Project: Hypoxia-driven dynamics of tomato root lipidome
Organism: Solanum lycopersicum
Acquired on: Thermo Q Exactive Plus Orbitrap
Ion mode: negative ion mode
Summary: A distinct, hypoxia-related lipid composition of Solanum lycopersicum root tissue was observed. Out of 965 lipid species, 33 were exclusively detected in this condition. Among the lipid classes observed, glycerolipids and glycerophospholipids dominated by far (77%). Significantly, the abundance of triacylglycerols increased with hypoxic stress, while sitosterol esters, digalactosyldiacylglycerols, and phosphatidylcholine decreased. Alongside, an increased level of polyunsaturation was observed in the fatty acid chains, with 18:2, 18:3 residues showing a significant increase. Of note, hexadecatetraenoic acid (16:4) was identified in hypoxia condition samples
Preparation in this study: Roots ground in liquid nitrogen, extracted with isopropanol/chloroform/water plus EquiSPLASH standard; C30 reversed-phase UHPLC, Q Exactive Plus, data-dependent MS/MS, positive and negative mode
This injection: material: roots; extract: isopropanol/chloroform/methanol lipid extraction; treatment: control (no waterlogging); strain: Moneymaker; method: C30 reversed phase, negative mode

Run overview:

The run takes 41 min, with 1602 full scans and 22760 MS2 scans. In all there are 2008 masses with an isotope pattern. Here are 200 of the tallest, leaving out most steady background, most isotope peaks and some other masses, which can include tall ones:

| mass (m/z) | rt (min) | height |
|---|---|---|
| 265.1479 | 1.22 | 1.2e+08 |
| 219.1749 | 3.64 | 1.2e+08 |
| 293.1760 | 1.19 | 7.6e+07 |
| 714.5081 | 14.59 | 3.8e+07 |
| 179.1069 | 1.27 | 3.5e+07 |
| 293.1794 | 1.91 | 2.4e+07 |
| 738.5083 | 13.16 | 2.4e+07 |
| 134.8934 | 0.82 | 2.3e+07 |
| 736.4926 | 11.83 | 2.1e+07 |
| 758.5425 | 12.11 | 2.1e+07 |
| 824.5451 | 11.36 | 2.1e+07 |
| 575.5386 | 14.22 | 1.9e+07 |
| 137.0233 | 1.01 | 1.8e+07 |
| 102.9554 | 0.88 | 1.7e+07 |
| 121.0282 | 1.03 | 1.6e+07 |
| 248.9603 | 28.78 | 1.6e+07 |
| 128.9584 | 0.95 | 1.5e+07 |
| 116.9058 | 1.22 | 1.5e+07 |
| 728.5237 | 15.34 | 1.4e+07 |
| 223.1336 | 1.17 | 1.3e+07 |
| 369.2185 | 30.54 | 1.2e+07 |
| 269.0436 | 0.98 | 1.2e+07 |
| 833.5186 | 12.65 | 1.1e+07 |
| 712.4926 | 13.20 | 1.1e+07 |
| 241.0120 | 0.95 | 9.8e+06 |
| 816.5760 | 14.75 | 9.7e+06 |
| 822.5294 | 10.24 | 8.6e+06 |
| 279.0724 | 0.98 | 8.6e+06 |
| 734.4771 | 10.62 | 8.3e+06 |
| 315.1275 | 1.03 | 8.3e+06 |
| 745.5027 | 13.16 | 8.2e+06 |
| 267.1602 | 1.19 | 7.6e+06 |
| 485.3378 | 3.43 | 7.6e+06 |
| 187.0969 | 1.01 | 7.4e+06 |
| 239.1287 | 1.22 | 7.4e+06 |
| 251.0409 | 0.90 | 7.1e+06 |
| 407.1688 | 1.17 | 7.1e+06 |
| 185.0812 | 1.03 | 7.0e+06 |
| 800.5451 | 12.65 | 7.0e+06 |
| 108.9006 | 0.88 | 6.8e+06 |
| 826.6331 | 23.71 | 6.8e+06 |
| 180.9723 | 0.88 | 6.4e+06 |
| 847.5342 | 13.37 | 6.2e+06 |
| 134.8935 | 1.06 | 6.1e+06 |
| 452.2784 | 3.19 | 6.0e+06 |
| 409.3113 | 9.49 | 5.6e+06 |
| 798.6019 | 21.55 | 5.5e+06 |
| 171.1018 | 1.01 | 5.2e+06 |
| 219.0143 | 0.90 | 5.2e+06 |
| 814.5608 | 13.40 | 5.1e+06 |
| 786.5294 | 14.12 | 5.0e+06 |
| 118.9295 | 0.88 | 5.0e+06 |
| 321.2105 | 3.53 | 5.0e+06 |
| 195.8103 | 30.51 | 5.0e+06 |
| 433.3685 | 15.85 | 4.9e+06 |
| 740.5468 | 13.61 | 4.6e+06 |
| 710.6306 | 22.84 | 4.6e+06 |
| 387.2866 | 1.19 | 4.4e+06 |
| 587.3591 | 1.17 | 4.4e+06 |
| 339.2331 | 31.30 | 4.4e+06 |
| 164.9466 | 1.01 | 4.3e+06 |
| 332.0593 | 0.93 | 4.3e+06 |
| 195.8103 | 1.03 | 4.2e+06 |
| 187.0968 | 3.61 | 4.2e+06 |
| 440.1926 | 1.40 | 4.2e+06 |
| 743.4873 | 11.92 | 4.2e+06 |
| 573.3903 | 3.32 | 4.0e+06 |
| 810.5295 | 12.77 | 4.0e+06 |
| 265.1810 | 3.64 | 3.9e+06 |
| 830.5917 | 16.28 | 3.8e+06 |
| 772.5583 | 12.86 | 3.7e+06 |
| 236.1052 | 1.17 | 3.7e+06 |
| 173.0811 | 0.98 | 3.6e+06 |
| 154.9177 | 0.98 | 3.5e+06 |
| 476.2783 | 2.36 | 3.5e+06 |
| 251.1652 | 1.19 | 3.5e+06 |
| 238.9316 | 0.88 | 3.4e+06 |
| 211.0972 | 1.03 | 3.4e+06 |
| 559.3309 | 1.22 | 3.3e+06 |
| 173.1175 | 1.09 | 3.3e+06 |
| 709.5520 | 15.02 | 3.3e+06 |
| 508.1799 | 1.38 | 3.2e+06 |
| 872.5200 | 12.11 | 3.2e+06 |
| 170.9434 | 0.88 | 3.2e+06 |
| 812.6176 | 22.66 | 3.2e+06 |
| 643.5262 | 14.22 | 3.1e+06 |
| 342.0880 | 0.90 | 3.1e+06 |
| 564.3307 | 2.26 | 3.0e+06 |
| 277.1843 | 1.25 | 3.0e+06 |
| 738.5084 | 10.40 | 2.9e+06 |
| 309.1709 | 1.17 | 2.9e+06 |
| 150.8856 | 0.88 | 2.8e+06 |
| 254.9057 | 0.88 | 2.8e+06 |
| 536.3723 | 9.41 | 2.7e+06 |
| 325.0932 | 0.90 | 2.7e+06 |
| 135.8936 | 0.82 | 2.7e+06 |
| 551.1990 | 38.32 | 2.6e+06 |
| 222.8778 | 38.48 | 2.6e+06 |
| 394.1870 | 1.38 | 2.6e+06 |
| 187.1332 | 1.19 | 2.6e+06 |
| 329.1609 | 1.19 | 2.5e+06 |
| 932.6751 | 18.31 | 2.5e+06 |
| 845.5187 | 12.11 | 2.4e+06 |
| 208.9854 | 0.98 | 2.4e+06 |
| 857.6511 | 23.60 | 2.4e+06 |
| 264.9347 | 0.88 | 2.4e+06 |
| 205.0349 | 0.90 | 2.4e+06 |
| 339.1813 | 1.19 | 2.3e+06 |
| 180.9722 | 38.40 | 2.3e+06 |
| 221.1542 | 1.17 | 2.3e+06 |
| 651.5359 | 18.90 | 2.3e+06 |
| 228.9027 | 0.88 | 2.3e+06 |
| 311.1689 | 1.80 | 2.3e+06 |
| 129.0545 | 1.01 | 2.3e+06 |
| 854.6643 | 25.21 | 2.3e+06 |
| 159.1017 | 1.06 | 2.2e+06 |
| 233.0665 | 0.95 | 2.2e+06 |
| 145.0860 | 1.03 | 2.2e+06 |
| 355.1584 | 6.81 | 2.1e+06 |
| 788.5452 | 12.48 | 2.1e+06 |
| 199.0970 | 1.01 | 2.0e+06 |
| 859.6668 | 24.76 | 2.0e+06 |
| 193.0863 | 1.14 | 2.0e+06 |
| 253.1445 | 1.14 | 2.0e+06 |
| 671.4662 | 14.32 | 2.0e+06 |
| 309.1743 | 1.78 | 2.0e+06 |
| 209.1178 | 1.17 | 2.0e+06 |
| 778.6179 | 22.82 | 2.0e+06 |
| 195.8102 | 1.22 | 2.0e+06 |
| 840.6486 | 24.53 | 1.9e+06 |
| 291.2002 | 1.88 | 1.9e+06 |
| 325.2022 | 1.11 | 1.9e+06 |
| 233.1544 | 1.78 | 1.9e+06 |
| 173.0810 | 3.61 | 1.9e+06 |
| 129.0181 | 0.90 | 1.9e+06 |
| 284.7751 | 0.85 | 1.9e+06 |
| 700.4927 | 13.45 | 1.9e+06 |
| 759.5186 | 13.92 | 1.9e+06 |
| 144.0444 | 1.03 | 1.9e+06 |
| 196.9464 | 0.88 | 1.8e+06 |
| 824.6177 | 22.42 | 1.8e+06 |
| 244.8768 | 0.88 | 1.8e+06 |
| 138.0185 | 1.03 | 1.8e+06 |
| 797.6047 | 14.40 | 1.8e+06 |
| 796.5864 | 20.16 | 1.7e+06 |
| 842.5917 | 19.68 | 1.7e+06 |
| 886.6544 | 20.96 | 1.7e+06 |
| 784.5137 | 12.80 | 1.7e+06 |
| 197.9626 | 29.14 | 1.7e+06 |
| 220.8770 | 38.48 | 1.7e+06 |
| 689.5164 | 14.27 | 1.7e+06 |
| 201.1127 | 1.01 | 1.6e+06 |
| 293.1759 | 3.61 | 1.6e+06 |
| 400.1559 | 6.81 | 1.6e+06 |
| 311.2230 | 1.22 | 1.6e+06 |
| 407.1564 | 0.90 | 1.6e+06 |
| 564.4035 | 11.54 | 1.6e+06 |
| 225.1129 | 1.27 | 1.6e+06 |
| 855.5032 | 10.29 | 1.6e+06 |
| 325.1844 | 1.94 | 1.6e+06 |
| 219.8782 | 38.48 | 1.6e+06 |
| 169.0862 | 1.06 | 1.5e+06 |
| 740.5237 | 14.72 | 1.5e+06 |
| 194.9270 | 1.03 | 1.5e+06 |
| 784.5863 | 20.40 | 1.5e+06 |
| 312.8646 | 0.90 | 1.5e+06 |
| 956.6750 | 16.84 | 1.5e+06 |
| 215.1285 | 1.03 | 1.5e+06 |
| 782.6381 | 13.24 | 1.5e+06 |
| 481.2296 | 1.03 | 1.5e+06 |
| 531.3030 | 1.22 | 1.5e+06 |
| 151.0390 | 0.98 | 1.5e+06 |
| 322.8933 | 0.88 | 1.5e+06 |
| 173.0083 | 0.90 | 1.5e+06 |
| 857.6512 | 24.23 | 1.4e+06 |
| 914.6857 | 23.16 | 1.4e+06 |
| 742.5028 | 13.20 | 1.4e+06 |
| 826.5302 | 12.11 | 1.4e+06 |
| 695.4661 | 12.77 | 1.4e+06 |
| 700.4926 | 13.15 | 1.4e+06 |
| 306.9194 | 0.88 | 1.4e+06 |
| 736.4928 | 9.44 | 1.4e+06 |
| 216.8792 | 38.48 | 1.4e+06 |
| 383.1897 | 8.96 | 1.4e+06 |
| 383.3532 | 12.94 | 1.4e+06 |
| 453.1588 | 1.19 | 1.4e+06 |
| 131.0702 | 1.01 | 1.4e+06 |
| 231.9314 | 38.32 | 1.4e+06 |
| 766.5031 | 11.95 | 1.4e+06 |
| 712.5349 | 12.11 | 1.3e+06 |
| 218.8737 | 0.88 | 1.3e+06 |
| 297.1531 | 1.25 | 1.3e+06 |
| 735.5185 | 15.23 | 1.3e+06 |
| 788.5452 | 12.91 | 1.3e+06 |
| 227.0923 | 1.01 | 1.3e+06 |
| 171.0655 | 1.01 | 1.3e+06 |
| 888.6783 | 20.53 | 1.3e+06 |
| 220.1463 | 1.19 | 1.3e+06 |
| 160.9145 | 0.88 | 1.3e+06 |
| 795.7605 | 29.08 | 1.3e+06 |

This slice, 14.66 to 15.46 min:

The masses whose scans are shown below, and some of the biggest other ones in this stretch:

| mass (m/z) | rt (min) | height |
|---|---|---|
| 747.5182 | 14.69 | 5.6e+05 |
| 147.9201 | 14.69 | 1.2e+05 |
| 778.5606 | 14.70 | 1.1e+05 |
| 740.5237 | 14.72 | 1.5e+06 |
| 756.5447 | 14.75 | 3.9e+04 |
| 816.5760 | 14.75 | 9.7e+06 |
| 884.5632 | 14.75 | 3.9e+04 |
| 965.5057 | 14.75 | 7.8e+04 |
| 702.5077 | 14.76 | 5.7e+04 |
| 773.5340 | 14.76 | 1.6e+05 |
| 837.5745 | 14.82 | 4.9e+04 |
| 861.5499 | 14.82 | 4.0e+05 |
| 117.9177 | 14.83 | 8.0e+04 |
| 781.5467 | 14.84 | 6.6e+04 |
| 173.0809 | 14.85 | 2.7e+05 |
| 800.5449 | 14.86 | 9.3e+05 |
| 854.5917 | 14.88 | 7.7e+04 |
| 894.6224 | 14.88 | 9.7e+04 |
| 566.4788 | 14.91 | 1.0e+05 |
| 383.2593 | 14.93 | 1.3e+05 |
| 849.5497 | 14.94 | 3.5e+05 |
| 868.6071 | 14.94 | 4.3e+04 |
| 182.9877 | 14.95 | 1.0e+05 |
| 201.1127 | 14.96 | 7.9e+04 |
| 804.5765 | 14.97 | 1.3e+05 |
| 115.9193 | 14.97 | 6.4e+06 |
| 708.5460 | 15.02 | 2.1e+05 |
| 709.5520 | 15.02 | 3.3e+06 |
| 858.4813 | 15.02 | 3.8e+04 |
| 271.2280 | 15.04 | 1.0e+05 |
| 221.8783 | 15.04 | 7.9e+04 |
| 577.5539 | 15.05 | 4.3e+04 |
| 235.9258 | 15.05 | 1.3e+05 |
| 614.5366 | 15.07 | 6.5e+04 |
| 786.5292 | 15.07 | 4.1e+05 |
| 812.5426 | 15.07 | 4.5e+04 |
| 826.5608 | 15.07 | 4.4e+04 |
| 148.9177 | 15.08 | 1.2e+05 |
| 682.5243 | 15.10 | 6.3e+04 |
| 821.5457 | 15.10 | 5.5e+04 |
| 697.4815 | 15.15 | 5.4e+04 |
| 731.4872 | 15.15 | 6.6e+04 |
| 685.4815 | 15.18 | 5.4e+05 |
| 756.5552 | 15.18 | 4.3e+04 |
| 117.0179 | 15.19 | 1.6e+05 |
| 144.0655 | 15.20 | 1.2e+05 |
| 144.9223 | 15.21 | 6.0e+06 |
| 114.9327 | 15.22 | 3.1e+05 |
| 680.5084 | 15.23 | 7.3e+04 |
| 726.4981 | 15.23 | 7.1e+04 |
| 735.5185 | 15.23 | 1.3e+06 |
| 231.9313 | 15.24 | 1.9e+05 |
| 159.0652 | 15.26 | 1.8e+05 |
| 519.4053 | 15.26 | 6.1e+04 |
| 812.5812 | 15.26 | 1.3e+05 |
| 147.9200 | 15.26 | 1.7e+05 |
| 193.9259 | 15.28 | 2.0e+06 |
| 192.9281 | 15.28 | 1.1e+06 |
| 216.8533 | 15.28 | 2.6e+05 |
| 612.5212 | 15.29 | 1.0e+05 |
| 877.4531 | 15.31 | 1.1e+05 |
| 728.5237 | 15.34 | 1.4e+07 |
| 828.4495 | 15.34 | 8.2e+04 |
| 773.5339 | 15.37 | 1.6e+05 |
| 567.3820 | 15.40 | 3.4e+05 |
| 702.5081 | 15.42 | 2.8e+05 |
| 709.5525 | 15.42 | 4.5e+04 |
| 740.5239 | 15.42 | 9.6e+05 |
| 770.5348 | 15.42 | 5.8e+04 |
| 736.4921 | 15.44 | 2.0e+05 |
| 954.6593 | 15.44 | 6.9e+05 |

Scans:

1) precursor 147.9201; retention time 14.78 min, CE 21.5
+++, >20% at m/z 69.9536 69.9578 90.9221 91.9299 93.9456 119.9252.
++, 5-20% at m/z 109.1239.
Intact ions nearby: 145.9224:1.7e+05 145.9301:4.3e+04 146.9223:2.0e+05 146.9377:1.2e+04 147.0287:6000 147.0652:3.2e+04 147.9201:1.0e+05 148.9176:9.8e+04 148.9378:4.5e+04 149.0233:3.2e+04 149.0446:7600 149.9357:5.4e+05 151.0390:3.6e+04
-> Reads as inorganic or metal-containing ion.

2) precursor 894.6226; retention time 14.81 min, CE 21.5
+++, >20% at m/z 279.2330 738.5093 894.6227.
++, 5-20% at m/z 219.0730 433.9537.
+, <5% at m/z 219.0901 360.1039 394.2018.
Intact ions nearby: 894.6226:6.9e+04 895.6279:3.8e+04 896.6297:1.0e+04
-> Peaks explained: 738.5093 C41H73NO8P-, 394.2018 C24H28NO4-, 279.2330 C18H31O2-. Probably PS 44:4, C50H90NO10P, as [M-H]-.

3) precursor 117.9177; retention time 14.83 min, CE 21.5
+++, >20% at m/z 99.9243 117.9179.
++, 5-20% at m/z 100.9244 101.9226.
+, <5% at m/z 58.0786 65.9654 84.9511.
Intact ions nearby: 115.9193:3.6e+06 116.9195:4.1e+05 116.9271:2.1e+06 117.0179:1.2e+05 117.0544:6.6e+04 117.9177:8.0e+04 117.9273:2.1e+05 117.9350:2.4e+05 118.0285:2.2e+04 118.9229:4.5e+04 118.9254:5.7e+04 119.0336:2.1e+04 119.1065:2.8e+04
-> Reads as inorganic or metal-containing ion. This scan alone may not settle the call. The spectrum may be mixed.

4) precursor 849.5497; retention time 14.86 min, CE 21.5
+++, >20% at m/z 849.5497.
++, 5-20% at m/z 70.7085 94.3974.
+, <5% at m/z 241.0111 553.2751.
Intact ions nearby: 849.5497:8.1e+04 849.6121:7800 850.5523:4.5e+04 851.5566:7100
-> Best ion formula, uncertain: C44H82O13P-.

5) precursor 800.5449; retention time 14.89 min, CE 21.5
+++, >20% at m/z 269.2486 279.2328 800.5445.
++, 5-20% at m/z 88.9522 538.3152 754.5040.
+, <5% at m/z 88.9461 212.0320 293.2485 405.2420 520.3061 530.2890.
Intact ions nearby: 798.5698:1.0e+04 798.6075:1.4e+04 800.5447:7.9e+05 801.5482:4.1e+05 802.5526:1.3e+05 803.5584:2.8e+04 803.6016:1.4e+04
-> Peaks explained: 754.5040 C41H73NO9P-, 279.2328 C18H31O2-, 269.2486 C17H33O2-. Probably PS 37:2, C43H80NO10P, as [M-H]-.

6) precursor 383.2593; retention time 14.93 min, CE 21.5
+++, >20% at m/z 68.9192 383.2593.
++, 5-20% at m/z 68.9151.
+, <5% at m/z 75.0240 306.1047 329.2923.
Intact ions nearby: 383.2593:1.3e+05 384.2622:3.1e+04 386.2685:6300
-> Best ion formula, uncertain: C25H35O3-.

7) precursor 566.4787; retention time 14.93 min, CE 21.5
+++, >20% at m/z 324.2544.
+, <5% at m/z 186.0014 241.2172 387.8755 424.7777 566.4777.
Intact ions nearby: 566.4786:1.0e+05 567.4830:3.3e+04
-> Peaks explained: 324.2544 C19H34NO3-, 241.2172 C15H29O2-. [M-H]- of C34H65NO5; a weak lead is CC(C)CCCCCCCCCCCC(=O)OC(CCCCCCCCCCCC(C)C)CC(=O)NCC(=O)O or something close to it. Likely class: Carboxylic acids and derivatives.
Ranked candidates for C34H65NO5 [M-H]-:
- CC(C)CCCCCCCCCCCC(=O)OC(CCCCCCCCCCCC(C)C)CC(=O)NCC(=O)O: 0.40
- NAGly 15:0/17:0, CCCCCCCCCCCCCCC(=O)OC(CCCCCCCC)CCCCCCCC(=O)NCC(=O)O: 0.23
- CCCCCCCCCCCCCCC(CC(=O)NCC(=O)O)OC(=O)CCCCCCCCCCCC(C)C: 0.06
- something else: 0.31

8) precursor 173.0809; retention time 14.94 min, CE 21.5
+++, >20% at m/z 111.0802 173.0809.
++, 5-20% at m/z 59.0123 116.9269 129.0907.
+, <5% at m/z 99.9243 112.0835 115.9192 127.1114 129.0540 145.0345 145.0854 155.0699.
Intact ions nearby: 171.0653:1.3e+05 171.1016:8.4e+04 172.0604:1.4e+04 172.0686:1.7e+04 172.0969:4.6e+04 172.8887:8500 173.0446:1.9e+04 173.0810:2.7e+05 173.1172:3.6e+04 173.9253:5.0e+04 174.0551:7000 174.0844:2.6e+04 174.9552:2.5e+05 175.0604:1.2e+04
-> Reads as inorganic or metal-containing ion. This scan alone may not settle the call.

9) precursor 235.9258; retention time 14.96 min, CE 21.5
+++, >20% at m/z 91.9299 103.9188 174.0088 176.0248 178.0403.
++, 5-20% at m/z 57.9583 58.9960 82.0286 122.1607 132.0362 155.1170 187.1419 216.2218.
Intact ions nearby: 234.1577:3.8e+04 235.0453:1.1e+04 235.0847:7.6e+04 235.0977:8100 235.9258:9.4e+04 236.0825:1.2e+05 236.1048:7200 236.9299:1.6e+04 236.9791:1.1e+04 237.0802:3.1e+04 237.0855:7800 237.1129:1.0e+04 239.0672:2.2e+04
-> Reads as inorganic or metal-containing ion. This scan alone may not settle the call. The spectrum may be mixed.

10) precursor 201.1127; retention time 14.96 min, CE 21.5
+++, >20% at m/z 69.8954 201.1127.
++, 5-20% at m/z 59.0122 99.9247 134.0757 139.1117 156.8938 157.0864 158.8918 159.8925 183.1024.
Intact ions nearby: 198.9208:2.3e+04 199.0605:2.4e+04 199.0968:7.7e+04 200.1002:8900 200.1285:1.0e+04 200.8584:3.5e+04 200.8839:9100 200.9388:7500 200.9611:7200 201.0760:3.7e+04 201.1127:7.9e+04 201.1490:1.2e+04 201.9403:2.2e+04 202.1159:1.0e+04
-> Best ion formula, uncertain: C10H17O4-. This scan alone may not settle the call. The spectrum may be mixed.

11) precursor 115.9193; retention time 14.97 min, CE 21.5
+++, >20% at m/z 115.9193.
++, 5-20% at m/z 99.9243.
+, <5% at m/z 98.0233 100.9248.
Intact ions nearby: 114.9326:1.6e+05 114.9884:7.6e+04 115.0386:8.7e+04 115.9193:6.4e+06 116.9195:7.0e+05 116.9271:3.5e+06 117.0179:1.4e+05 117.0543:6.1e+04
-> Reads as inorganic or metal-containing ion. This scan alone may not settle the call.

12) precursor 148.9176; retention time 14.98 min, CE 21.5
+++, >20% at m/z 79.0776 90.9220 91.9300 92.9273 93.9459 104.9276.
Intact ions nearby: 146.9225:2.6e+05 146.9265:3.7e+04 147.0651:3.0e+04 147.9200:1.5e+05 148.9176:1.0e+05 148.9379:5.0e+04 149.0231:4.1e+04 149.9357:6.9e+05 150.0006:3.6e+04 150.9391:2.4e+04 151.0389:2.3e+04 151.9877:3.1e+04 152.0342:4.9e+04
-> Reads as inorganic or metal-containing ion.

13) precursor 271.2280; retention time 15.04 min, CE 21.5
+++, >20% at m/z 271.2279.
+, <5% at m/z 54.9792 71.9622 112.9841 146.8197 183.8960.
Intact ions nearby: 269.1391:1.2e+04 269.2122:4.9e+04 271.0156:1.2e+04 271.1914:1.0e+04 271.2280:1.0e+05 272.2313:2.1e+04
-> Best ion formula, uncertain: C16H31O3-.

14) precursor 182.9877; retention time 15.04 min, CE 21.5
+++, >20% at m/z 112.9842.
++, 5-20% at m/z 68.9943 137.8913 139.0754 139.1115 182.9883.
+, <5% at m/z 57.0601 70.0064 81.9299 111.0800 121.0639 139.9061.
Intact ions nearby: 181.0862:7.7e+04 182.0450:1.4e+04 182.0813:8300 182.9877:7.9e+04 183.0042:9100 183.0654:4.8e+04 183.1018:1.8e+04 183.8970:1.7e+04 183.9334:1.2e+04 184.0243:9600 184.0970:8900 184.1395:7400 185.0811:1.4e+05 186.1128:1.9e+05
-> Reads as inorganic or metal-containing ion.

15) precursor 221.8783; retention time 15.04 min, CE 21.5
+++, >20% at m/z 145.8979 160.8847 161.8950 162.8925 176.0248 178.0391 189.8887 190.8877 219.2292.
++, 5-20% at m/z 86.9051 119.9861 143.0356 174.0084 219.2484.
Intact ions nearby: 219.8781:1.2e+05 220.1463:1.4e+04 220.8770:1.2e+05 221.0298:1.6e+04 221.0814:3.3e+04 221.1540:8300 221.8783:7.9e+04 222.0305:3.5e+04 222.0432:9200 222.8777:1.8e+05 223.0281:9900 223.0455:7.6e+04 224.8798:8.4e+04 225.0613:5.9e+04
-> Reads as inorganic or metal-containing ion.

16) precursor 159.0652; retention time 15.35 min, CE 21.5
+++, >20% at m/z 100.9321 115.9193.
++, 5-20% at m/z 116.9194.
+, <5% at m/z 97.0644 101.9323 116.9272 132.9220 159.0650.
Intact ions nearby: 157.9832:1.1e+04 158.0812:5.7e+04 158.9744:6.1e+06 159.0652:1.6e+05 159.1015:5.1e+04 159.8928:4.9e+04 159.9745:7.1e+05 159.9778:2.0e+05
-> Reads as inorganic or metal-containing ion. The spectrum may be mixed.

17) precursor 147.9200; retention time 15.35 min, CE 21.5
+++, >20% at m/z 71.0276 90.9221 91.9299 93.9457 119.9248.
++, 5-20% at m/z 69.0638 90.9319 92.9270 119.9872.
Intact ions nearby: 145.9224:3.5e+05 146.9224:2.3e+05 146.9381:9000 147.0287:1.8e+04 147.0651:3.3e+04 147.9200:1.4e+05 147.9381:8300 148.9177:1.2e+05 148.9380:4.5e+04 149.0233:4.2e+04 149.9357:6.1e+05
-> Reads as inorganic or metal-containing ion.

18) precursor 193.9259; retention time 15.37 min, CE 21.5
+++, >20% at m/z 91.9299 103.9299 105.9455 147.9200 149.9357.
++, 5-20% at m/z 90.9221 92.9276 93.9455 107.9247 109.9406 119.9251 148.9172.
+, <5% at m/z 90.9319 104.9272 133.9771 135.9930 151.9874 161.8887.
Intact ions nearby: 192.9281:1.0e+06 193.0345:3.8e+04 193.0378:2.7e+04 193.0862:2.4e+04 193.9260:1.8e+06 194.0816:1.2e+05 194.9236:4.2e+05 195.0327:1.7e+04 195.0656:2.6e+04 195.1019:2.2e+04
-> Reads as inorganic or metal-containing ion.

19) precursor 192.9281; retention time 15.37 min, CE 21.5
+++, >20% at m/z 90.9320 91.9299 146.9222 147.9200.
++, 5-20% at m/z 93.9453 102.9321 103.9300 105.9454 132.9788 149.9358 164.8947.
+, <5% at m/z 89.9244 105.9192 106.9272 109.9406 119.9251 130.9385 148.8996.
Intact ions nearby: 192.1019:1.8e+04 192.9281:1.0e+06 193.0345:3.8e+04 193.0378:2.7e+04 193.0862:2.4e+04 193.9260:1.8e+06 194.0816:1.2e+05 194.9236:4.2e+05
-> Reads as inorganic or metal-containing ion.

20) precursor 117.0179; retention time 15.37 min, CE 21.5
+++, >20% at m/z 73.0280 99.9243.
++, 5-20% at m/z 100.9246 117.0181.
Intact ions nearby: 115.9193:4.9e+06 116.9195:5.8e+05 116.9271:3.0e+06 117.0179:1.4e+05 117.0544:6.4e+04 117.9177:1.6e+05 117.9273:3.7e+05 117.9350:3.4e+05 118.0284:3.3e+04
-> Reads as inorganic or metal-containing ion. The spectrum may be mixed.

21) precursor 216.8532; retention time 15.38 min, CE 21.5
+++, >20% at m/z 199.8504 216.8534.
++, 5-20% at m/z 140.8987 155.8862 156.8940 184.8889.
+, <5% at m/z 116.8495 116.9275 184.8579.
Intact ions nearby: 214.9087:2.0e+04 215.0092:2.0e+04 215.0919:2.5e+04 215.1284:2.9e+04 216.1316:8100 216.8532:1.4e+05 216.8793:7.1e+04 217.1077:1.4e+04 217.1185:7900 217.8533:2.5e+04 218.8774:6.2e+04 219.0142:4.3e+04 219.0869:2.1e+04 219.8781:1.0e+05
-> Reads as inorganic or metal-containing ion.

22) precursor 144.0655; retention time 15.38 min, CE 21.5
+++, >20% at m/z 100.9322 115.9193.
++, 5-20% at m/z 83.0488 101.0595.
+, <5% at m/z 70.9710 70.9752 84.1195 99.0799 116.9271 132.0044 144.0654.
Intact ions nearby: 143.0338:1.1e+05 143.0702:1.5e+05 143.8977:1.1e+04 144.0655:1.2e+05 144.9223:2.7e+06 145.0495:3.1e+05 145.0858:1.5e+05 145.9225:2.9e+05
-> Reads as inorganic or metal-containing ion.

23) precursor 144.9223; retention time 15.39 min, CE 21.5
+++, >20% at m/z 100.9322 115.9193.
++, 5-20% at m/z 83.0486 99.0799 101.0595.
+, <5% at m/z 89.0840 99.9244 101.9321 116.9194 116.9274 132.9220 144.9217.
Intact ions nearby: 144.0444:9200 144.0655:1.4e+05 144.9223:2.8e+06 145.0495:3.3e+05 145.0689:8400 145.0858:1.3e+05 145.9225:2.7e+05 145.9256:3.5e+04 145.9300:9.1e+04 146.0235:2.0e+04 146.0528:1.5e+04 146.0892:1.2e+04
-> Reads as inorganic or metal-containing ion.

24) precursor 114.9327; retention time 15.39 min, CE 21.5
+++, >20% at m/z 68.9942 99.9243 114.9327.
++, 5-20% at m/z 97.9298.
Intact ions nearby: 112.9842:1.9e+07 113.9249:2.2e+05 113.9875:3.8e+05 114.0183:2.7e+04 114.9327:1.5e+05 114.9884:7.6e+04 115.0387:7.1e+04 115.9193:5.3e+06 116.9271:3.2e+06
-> Reads as inorganic or metal-containing ion. This scan alone may not settle the call. The spectrum may be mixed.

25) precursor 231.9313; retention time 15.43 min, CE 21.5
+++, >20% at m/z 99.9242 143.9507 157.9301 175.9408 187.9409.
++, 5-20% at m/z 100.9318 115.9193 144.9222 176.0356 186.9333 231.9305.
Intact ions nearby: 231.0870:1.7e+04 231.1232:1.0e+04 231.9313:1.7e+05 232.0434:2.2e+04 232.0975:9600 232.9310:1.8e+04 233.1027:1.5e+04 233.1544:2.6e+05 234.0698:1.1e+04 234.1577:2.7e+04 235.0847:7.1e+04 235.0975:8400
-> Reads as inorganic or metal-containing ion.

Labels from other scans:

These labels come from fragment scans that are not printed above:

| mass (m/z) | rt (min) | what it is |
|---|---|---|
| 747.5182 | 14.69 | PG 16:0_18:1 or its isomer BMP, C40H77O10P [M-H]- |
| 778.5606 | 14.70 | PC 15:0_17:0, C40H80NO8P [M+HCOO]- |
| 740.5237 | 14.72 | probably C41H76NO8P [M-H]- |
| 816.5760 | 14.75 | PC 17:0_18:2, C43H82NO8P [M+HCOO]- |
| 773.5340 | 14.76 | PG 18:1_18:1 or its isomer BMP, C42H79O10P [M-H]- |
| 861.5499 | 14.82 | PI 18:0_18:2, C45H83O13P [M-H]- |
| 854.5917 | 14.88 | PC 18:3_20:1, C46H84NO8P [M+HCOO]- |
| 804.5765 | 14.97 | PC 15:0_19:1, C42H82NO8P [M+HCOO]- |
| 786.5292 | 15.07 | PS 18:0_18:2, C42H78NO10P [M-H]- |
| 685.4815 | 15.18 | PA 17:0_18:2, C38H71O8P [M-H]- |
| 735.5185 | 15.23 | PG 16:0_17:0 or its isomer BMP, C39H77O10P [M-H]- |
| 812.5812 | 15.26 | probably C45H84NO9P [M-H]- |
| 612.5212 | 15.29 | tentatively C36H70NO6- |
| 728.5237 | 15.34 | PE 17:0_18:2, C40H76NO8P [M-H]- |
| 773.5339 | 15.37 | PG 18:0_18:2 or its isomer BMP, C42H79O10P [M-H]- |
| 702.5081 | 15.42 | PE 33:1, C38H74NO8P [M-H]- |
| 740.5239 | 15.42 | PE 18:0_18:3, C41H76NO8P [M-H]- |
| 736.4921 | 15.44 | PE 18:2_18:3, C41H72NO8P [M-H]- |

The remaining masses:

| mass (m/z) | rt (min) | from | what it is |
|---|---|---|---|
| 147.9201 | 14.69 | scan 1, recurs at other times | probably an inorganic or metal-containing ion (perhaps background, or a peak's tail) |
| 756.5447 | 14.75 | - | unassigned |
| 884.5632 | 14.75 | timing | probably [M+HCOO+HCOONa]- of the molecule that gives 816.5760 (PC 17:0_18:2) |
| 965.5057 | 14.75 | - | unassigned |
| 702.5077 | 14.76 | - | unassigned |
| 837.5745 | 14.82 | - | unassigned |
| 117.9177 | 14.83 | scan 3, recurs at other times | probably an inorganic or metal-containing ion (perhaps background, or a peak's tail) |
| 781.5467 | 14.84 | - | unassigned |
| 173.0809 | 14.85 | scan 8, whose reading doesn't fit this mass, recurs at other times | unassigned (perhaps background, or a peak's tail) |
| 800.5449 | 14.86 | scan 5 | likely PS 37:2, C43H80NO10P [M-H]- |
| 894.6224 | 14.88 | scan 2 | likely PS 44:4, C50H90NO10P [M-H]- |
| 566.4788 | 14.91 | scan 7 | tentatively CC(C)CCCCCCCCCCCC(=O)OC(CCCCCCCCCCCC(C)C)CC(=O)NCC(=O)O or an isomer, C34H65NO5 [M-H]- |
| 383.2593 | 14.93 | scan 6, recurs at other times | tentatively C25H35O3- (perhaps background, or a peak's tail) |
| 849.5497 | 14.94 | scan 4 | tentatively C44H82O13P- |
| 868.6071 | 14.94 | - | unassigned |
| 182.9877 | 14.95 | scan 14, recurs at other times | probably an inorganic or metal-containing ion (perhaps background, or a peak's tail) |
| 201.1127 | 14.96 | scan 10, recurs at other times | tentatively C10H17O4- (the spectrum may be mixed) (perhaps background, or a peak's tail) |
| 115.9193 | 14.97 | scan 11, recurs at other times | probably an inorganic or metal-containing ion (perhaps background, or a peak's tail) |
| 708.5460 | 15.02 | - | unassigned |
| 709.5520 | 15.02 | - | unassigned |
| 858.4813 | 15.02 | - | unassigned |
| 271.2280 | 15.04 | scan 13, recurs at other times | tentatively C16H31O3- (perhaps background, or a peak's tail) |
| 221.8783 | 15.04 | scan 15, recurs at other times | probably an inorganic or metal-containing ion (perhaps background, or a peak's tail) |
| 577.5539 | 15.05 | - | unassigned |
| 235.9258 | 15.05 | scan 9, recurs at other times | probably an inorganic or metal-containing ion (perhaps background, or a peak's tail) |
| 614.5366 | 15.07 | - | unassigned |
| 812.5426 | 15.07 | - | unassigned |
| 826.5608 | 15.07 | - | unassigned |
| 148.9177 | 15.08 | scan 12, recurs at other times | probably an inorganic or metal-containing ion (perhaps background, or a peak's tail) |
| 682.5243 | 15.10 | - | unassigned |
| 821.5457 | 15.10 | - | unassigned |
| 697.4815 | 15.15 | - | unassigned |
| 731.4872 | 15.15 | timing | probably [M+HCOO]- of the molecule that gives 685.4815 (PA 17:0_18:2) |
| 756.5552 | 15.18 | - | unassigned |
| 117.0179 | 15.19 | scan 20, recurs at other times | probably an inorganic or metal-containing ion (perhaps background, or a peak's tail) |
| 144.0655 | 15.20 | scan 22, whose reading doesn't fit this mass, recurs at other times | unassigned (perhaps background, or a peak's tail) |
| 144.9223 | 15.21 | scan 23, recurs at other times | probably an inorganic or metal-containing ion (perhaps background, or a peak's tail) |
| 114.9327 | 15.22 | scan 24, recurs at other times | probably an inorganic or metal-containing ion (perhaps background, or a peak's tail) |
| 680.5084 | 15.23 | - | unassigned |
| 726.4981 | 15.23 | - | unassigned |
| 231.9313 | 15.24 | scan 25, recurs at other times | probably an inorganic or metal-containing ion (perhaps background, or a peak's tail) |
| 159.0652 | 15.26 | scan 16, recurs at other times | probably an inorganic or metal-containing ion (perhaps background, or a peak's tail) |
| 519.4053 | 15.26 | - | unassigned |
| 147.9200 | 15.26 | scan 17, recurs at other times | probably an inorganic or metal-containing ion (perhaps background, or a peak's tail) |
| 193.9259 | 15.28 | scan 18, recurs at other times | probably an inorganic or metal-containing ion (perhaps background, or a peak's tail) |
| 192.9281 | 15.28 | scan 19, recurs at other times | probably an inorganic or metal-containing ion (perhaps background, or a peak's tail) |
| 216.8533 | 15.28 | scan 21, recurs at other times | probably an inorganic or metal-containing ion (perhaps background, or a peak's tail) |
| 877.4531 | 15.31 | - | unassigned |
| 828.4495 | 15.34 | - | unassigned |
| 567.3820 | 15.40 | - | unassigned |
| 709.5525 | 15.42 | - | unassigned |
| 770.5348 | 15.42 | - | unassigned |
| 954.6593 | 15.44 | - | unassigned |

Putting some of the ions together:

- At 14.75 min, 2 masses probably come from one molecule, PC 17:0_18:2 (C43H82NO8P): 816.5760 [M+HCOO]- and 884.5632 [M+HCOO+HCOONa]-.
- At 15.18 min, 2 masses probably come from one molecule, PA 17:0_18:2 (C38H71O8P): 685.4815 [M-H]- and 731.4872 [M+HCOO]-.